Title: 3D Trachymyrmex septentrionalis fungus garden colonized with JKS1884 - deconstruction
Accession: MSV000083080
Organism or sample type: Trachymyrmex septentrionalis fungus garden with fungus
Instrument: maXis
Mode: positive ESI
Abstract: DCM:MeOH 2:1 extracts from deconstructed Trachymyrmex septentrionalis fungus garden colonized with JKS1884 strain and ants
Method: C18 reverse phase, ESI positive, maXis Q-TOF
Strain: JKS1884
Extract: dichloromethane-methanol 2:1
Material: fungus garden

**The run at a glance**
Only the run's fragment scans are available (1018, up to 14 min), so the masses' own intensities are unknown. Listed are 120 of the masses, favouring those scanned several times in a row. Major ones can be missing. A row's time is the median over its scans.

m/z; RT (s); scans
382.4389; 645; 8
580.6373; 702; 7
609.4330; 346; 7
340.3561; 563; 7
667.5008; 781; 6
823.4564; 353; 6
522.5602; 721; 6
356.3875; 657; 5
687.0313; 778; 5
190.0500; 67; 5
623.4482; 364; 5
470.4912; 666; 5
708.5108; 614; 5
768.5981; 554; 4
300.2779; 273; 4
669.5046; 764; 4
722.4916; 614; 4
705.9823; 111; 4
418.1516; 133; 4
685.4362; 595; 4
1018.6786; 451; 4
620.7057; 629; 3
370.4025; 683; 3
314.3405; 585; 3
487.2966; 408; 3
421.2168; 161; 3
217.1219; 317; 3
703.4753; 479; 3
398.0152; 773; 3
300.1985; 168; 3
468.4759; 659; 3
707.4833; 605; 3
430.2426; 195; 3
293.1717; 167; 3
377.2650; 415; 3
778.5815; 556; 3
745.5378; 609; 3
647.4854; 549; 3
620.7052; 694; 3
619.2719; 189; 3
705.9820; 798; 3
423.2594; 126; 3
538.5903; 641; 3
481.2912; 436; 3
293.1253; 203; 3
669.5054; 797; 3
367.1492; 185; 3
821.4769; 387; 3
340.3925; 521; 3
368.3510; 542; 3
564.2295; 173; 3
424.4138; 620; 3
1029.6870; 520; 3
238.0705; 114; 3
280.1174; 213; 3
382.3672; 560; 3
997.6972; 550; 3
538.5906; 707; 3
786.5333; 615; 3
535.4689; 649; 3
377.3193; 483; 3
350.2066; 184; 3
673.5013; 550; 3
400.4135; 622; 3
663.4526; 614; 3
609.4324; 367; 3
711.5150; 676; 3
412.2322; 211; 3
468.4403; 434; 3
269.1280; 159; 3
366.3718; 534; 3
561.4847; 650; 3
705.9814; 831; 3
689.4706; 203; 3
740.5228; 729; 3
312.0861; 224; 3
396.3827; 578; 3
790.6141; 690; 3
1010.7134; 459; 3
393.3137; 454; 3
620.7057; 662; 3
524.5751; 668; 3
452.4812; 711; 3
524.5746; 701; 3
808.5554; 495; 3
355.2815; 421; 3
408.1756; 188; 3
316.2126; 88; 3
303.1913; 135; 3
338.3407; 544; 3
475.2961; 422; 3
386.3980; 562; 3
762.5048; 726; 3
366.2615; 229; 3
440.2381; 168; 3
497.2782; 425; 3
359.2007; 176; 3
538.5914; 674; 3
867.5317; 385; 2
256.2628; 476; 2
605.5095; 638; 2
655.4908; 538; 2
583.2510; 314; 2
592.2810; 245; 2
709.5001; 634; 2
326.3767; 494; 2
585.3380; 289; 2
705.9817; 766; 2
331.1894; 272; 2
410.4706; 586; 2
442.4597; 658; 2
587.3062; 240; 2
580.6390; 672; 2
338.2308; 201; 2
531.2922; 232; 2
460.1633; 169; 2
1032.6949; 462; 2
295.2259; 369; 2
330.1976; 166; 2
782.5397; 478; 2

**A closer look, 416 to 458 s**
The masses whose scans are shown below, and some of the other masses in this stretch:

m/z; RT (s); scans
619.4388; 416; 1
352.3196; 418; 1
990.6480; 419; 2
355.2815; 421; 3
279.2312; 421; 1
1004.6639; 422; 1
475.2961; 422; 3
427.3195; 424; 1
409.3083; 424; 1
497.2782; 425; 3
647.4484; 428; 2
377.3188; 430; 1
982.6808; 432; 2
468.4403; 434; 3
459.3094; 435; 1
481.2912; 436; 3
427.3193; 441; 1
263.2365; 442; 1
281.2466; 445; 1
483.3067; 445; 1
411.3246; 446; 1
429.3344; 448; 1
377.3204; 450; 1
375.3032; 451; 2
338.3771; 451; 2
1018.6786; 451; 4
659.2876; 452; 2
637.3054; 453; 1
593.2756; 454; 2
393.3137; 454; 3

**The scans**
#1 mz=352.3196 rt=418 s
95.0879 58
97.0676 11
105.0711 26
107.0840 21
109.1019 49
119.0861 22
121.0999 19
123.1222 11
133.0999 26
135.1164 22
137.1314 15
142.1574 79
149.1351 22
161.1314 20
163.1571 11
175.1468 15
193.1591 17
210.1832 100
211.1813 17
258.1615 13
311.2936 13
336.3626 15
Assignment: Tentative composition C22H42NO2+. A better scan would help confirm this.

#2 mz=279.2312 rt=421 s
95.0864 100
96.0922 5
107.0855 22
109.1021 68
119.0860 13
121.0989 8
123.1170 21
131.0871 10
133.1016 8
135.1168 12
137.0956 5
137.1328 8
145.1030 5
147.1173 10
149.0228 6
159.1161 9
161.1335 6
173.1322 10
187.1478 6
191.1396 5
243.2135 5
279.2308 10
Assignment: A weak lead: FA 18:3, C18H30O2, [M+H]+. Estimated probability 0.52.
Peak formulas, by exact mass:
  m/z 95.0864 C7H11+
  m/z 107.0855 C8H11+
  m/z 109.1021 C8H13+
  m/z 119.0860 C9H11+
  m/z 123.1170 C9H15+
  m/z 133.1016 C10H13+
  m/z 135.1168 C10H15+
  m/z 137.0956 C9H13O+
  m/z 137.1328 C10H17+
  m/z 147.1173 C11H15+
  m/z 161.1335 C12H17+
  m/z 279.2308 precursor

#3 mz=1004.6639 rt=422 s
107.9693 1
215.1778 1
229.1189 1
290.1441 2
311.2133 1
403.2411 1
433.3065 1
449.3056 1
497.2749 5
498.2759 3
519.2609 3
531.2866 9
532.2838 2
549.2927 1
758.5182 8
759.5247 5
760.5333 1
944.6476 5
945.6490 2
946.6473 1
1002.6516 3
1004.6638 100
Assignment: Neutral losses: C2H4O2 to 944.6476.

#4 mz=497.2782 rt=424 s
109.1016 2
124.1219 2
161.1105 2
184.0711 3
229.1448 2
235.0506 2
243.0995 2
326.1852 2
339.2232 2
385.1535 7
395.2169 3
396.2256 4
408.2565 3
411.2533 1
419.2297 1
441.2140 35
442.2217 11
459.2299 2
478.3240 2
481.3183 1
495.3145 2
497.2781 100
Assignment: The ion is C28H43NaO4P+. Another ion of the same compound would help confirm this.

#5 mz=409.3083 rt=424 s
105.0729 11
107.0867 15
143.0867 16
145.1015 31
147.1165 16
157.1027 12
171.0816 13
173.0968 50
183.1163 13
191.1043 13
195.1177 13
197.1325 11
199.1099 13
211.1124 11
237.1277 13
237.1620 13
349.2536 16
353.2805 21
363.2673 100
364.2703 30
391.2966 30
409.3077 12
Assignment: Tentative composition C28H41O2+. A better scan would help confirm this. Estimated probability 0.63.
Possible structures for C28H40O2 [M+H]+ (probability):
  0.30 25-hydroxyergosta-4,6,8(14),22-tetraen-3-one, CC(C=CC(C)C(C)(C)O)C1CCC2=C3C=CC4=CC(=O)CCC4(C)C3CCC21C
  0.70 not listed
Peak formulas, by exact mass:
  m/z 107.0867 C8H11+
  m/z 143.0867 C11H11+
  m/z 145.1015 C11H13+
  m/z 147.1165 C11H15+
  m/z 171.0816 C12H11O+
  m/z 173.0968 C12H13O+
  m/z 183.1163 C14H15+
  m/z 195.1177 C15H15+
  m/z 197.1325 C15H17+
  m/z 211.1124 C15H15O+
  m/z 237.1277 C17H17O+
  m/z 349.2536 C25H33O+ (C3H8O lost)
  m/z 363.2673 C26H35O+ (C2H6O lost)
  m/z 409.3077 precursor

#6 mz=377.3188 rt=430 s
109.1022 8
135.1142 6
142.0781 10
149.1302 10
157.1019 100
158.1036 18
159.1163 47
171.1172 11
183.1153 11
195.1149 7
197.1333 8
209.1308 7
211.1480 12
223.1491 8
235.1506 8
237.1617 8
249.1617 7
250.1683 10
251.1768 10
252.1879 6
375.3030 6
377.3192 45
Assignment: Tentative composition C28H41+. Estimated probability 0.75.
Peak formulas, by exact mass:
  m/z 109.1022 C8H13+
  m/z 142.0781 C11H10+•
  m/z 157.1019 C12H13+
  m/z 159.1163 C12H15+
  m/z 171.1172 C13H15+
  m/z 197.1333 C15H17+
  m/z 211.1480 C16H19+
  m/z 223.1491 C17H19+
  m/z 377.3192 precursor

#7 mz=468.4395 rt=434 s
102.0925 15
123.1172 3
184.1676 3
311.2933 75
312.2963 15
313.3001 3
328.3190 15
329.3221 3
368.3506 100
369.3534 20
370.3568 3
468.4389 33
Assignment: Tentative composition C29H58NO3+. This spectrum alone may not be enough to confirm it.

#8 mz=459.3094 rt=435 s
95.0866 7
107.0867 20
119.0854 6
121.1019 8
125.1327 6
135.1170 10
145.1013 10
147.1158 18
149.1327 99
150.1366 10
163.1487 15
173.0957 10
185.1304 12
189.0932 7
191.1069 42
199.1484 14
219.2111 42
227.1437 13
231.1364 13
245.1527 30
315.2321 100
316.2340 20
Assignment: C28H43O5+; most likely C28H42O5 as [M+H]+. No structure assigned. Estimated probability 0.85.
Possible structures for C28H42O5 [M+H]+ (probability):
  0.19 Chaxine B, CC(C)C(C)C=CC(C)C1CCC2C(=CC(=O)OC3(C)CCC(O)CC3=O)C(=O)CCC21C
  0.81 not listed
Peak formulas, by exact mass:
  m/z 95.0866 C7H11+
  m/z 107.0867 C8H11+
  m/z 119.0854 C9H11+
  m/z 121.1019 C9H13+
  m/z 125.1327 C9H17+
  m/z 135.1170 C10H15+
  m/z 145.1013 C11H13+
  m/z 149.1327 C11H17+
  m/z 163.1487 C12H19+
  m/z 173.0957 C12H13O+
  m/z 191.1069 C12H15O2+
  m/z 199.1484 C15H19+
  m/z 219.2111 C16H27+
  m/z 227.1437 C16H19O+
  m/z 245.1527 C16H21O2+
  m/z 315.2321 C21H31O2+

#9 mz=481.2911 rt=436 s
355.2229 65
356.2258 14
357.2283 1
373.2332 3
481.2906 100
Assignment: Comes out with scan 8, and together they fit one molecule, C28H42O5, as [M+H]+ there and [M+Na]+ here. That would make the ion C28H42NaO5+.

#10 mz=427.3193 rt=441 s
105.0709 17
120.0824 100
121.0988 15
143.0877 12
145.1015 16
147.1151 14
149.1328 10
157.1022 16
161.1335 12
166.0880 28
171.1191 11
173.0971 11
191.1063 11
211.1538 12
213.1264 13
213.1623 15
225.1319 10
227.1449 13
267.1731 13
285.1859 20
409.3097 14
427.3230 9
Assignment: Neutral losses: H2O to 409.3097. Low-mass fragments fit 161.1335 C12H17+, 157.1022 C12H13+, 149.1328 C11H17+, 145.1015 C11H13+, 105.0709 C8H9+.

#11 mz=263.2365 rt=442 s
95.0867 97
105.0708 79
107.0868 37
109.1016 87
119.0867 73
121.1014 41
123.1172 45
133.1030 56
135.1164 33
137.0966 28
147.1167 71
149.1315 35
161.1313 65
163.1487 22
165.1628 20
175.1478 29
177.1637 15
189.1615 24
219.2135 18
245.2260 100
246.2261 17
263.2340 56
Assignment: Neutral losses: H2O to 245.2260. Low-mass fragments fit 163.1487 C12H19+, 147.1167 C11H15+, 137.0966 C9H13O+, 135.1164 C10H15+, 123.1172 C9H15+, 121.1014 C9H13+, 109.1016 C8H13+, 105.0708 C8H9+.

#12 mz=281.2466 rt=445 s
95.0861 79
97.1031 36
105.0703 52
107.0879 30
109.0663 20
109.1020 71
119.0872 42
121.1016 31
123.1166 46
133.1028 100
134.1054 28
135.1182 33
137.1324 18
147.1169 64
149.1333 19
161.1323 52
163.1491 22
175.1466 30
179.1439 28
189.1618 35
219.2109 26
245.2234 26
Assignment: The ion is C18H33O2+. Another ion of the same compound would help confirm this. Estimated probability 0.98.
Peak formulas, by exact mass:
  m/z 95.0861 C7H11+
  m/z 105.0703 C8H9+
  m/z 109.1020 C8H13+
  m/z 121.1016 C9H13+
  m/z 123.1166 C9H15+
  m/z 137.1324 C10H17+
  m/z 147.1169 C11H15+
  m/z 149.1333 C11H17+
  m/z 163.1491 C12H19+
  m/z 179.1439 C12H19O+
  m/z 219.2109 C16H27+ (C2H6O2 lost)

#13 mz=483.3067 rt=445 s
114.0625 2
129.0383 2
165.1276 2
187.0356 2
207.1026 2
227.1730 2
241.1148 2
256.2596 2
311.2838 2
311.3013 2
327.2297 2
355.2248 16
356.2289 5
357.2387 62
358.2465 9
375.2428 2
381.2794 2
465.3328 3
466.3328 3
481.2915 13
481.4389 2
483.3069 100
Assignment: Tentative composition C28H44NaO5+. Estimated probability 0.66.
Possible structures for C28H44O5 [M+Na]+ (probability):
  0.22 Chaxine D, CC(C)C(C)CCC(C)C1CCC2C(=CC(=O)OC3(C)CCC(O)CC3=O)C(=O)CCC21C
  0.78 not listed
Peak formulas, by exact mass:
  m/z 355.2248 C21H32NaO3+
  m/z 357.2387 C21H34NaO3+
  m/z 358.2465 C21H35NaO3+•
  m/z 483.3069 precursor

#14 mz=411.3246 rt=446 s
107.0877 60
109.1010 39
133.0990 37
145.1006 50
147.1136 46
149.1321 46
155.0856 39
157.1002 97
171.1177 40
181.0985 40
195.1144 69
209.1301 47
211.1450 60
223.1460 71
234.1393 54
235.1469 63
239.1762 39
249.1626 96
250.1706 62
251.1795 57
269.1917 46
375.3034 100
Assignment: The ion is C28H43O2+.

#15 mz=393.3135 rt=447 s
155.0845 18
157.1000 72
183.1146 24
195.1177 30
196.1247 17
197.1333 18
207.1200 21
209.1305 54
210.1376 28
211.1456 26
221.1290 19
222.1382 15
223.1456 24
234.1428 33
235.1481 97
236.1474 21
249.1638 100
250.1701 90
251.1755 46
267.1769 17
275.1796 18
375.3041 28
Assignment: Tentative composition C28H41O+. A better scan would help confirm this.

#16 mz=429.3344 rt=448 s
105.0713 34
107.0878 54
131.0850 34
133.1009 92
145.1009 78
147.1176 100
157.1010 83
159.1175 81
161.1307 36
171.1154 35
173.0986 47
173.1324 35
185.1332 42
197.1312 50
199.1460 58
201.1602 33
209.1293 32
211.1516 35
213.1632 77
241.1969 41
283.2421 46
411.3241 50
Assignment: C28H45O3+; most likely C28H44O3 as [M+H]+. No structure assigned.

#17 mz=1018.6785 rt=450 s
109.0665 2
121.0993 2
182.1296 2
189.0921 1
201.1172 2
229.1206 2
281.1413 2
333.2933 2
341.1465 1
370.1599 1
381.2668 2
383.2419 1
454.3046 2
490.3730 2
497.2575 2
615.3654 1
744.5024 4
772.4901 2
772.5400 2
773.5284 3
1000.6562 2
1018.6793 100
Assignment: Likely Surfactin C, CC(C)CCCCCCCCCC1CC(O)=NC(CCC(=O)O)C(O)=NC(CC(C)C)C(O)=NC(CC(C)C)C(O)=NC(C(C)C)C(O)=NC(CC(=O)O)C(O)=NC(CC(C)C)C(O)=NC(CC(C)C)C(=O)O1 or a close isomer (C53H93N7O13, [M+H-H2O]+). A better scan would help confirm this. Estimated probability 0.73.
Possible structures for C53H93N7O13 [M+H-H2O]+ (probability):
  0.11 Surfactin C, CC(C)CCCCCCCCCC1CC(O)=NC(CCC(=O)O)C(O)=NC(CC(C)C)C(O)=NC(CC(C)C)C(O)=NC(C(C)C)C(O)=NC(CC(=O)O)C(O)=NC(CC(C)C)C(O)=NC(CC(C)C)C(=O)O1
  0.89 not listed
Peak formulas, by exact mass:
  m/z 182.1296 C9H16N3O+
  m/z 189.0921 C12H13O2+
  m/z 229.1206 C11H13N6+
  m/z 381.2668 C23H33N4O+
  m/z 615.3654 C34H51N2O8+
  m/z 772.4901 C41H66N5O9+

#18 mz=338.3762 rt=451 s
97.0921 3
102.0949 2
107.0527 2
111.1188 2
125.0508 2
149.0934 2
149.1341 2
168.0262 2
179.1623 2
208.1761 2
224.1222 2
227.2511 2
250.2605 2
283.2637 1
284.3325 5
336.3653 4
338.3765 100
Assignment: Tentative composition C23H48N+. A better scan would help confirm this.

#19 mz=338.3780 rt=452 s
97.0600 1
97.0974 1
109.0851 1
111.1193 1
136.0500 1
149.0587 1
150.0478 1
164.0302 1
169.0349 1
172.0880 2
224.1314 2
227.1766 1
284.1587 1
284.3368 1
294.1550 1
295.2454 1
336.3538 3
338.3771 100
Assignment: Tentative composition C23H48N+. A better scan would help confirm this.

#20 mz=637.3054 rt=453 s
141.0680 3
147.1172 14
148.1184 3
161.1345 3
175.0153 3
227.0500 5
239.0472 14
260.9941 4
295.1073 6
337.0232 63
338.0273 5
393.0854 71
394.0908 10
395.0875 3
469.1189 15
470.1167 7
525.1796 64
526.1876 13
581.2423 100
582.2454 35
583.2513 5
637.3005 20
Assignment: Tentative composition C33H51O8P2+. Estimated probability 0.58.
Possible structures for C33H50O8P2 [M+H]+ (probability):
  0.47 CC(C)(C)c1ccc(OP2(=O)OCC3(CO2)COP(=O)(Oc2ccc(C(C)(C)C)cc2C(C)(C)C)OC3)c(C(C)(C)C)c1
  0.53 not listed
Peak formulas, by exact mass:
  m/z 147.1172 C11H15+
  m/z 239.0472 C11H12O4P+
  m/z 295.1073 C8H25O7P2+
  m/z 337.0232 C11H15O8P2+
  m/z 393.0854 C15H23O8P2+
  m/z 469.1189 C21H27O8P2+
  m/z 525.1796 C25H35O8P2+
  m/z 526.1876 C25H36O8P2+•
  m/z 581.2423 C29H43O8P2+ (C4H8 lost)
  m/z 637.3005 precursor

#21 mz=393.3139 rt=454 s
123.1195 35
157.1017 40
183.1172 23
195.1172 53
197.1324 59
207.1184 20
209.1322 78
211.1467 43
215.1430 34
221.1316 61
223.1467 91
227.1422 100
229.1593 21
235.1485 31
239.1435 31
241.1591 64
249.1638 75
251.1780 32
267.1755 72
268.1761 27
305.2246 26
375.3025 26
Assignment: Tentative composition C28H41O+. Estimated probability 0.80.
Peak formulas, by exact mass:
  m/z 157.1017 C12H13+
  m/z 183.1172 C14H15+
  m/z 195.1172 C15H15+
  m/z 197.1324 C15H17+
  m/z 209.1322 C16H17+
  m/z 215.1430 C15H19O+
  m/z 221.1316 C17H17+
  m/z 227.1422 C16H19O+
  m/z 229.1593 C16H21O+
  m/z 235.1485 C18H19+
  m/z 239.1435 C17H19O+
  m/z 241.1591 C17H21O+
  m/z 249.1638 C19H21+
  m/z 267.1755 C19H23O+

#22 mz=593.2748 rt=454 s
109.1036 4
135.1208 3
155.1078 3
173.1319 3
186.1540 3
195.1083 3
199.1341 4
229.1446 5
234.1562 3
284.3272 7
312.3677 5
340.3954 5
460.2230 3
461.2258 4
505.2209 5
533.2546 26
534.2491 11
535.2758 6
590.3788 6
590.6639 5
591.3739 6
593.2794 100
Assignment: Neutral losses: C2H4O2 to 533.2546. Low-mass fragments fit 173.1319 C13H17+, 155.1078 C9H15O2+.

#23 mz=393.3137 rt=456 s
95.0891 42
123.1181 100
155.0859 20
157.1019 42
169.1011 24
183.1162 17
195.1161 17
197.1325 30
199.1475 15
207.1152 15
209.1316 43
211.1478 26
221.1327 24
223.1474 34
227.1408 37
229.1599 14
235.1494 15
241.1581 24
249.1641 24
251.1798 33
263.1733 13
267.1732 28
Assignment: Tentative composition C28H41O+. Estimated probability 0.80.
Peak formulas, by exact mass:
  m/z 155.0859 C12H11+
  m/z 157.1019 C12H13+
  m/z 169.1011 C13H13+
  m/z 183.1162 C14H15+
  m/z 195.1161 C15H15+
  m/z 197.1325 C15H17+
  m/z 199.1475 C15H19+
  m/z 211.1478 C16H19+
  m/z 221.1327 C17H17+
  m/z 223.1474 C17H19+
  m/z 229.1599 C16H21O+
  m/z 235.1494 C18H19+
  m/z 241.1581 C17H21O+
  m/z 249.1641 C19H21+
  m/z 251.1798 C19H23+

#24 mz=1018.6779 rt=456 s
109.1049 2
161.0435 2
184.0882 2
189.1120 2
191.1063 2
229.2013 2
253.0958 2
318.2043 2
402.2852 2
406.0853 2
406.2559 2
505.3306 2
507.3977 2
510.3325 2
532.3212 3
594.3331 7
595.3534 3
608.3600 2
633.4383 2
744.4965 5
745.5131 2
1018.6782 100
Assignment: Likely Surfactin C, CC(C)CCCCCCCCCC1CC(O)=NC(CCC(=O)O)C(O)=NC(CC(C)C)C(O)=NC(CC(C)C)C(O)=NC(C(C)C)C(O)=NC(CC(=O)O)C(O)=NC(CC(C)C)C(O)=NC(CC(C)C)C(=O)O1 or a close isomer (C53H93N7O13, [M+H-H2O]+). Estimated probability 0.90.
Possible structures for C53H93N7O13 [M+H-H2O]+ (probability):
  0.34 Surfactin C, CC(C)CCCCCCCCCC1CC(O)=NC(CCC(=O)O)C(O)=NC(CC(C)C)C(O)=NC(CC(C)C)C(O)=NC(C(C)C)C(O)=NC(CC(=O)O)C(O)=NC(CC(C)C)C(O)=NC(CC(C)C)C(=O)O1
  0.66 not listed
Peak formulas, by exact mass:
  m/z 189.1120 C9H17O4+
  m/z 191.1063 C12H15O2+
  m/z 594.3331 C25H48N5O11+
  m/z 1018.6782 precursor

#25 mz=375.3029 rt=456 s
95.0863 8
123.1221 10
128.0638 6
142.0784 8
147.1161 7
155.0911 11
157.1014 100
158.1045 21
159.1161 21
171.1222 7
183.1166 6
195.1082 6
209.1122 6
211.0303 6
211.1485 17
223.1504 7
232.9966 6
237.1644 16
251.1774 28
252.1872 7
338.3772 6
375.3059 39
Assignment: Tentative composition C28H39+. Another ion of the same compound would help confirm this. Estimated probability 0.68.
Peak formulas, by exact mass:
  m/z 95.0863 C7H11+
  m/z 147.1161 C11H15+
  m/z 157.1014 C12H13+
  m/z 159.1161 C12H15+
  m/z 183.1166 C14H15+
  m/z 211.1485 C16H19+
  m/z 237.1644 C18H21+
  m/z 375.3059 precursor

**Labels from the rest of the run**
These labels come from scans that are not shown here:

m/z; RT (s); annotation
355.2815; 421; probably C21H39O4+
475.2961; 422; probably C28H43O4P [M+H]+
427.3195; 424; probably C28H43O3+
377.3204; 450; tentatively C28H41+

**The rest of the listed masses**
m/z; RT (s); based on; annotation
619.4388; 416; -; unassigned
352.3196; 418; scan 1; tentatively C22H42NO2+
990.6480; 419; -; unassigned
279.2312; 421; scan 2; tentatively FA 18:3, C18H30O2 [M+H]+
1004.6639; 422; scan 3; unassigned
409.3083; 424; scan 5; tentatively C28H41O2+
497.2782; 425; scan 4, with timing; probably [M+Na]+ of the molecule that gives 475.2961 (C28H43O4P)
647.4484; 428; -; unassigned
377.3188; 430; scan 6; tentatively C28H41+
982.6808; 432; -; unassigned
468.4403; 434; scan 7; tentatively C29H58NO3+
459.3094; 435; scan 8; probably C28H42O5 [M+H]+
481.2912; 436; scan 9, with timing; probably [M+Na]+ of the molecule that gives 459.3094 (C28H42O5)
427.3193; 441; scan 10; unassigned
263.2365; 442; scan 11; unassigned
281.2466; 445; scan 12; probably C18H33O2+
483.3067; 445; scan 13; tentatively C28H44NaO5+
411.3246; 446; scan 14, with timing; probably [M+H-H2O]+ of the molecule that gives 429.3344 (C28H44O3)
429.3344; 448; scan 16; probably C28H44O3 [M+H]+
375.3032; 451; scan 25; tentatively C28H39+
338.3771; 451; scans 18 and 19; tentatively C23H48N+
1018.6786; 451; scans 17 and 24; likely Surfactin C or an isomer, C53H93N7O13 [M+H-H2O]+
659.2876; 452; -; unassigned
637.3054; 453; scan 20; tentatively C33H51O8P2+
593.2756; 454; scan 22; unassigned
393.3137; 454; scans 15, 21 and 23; tentatively C28H41O+

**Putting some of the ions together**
- At 422 s, 2 masses probably come from one molecule, C28H43O4P: 475.2961 [M+H]+ and 497.2782 [M+Na]+.
- At 435 s, 2 masses probably come from one molecule, C28H42O5: 459.3094 [M+H]+ and 481.2912 [M+Na]+.
- At 448 s, 2 masses probably come from one molecule, C28H44O3: 429.3344 [M+H]+ and 411.3246 [M+H-H2O]+.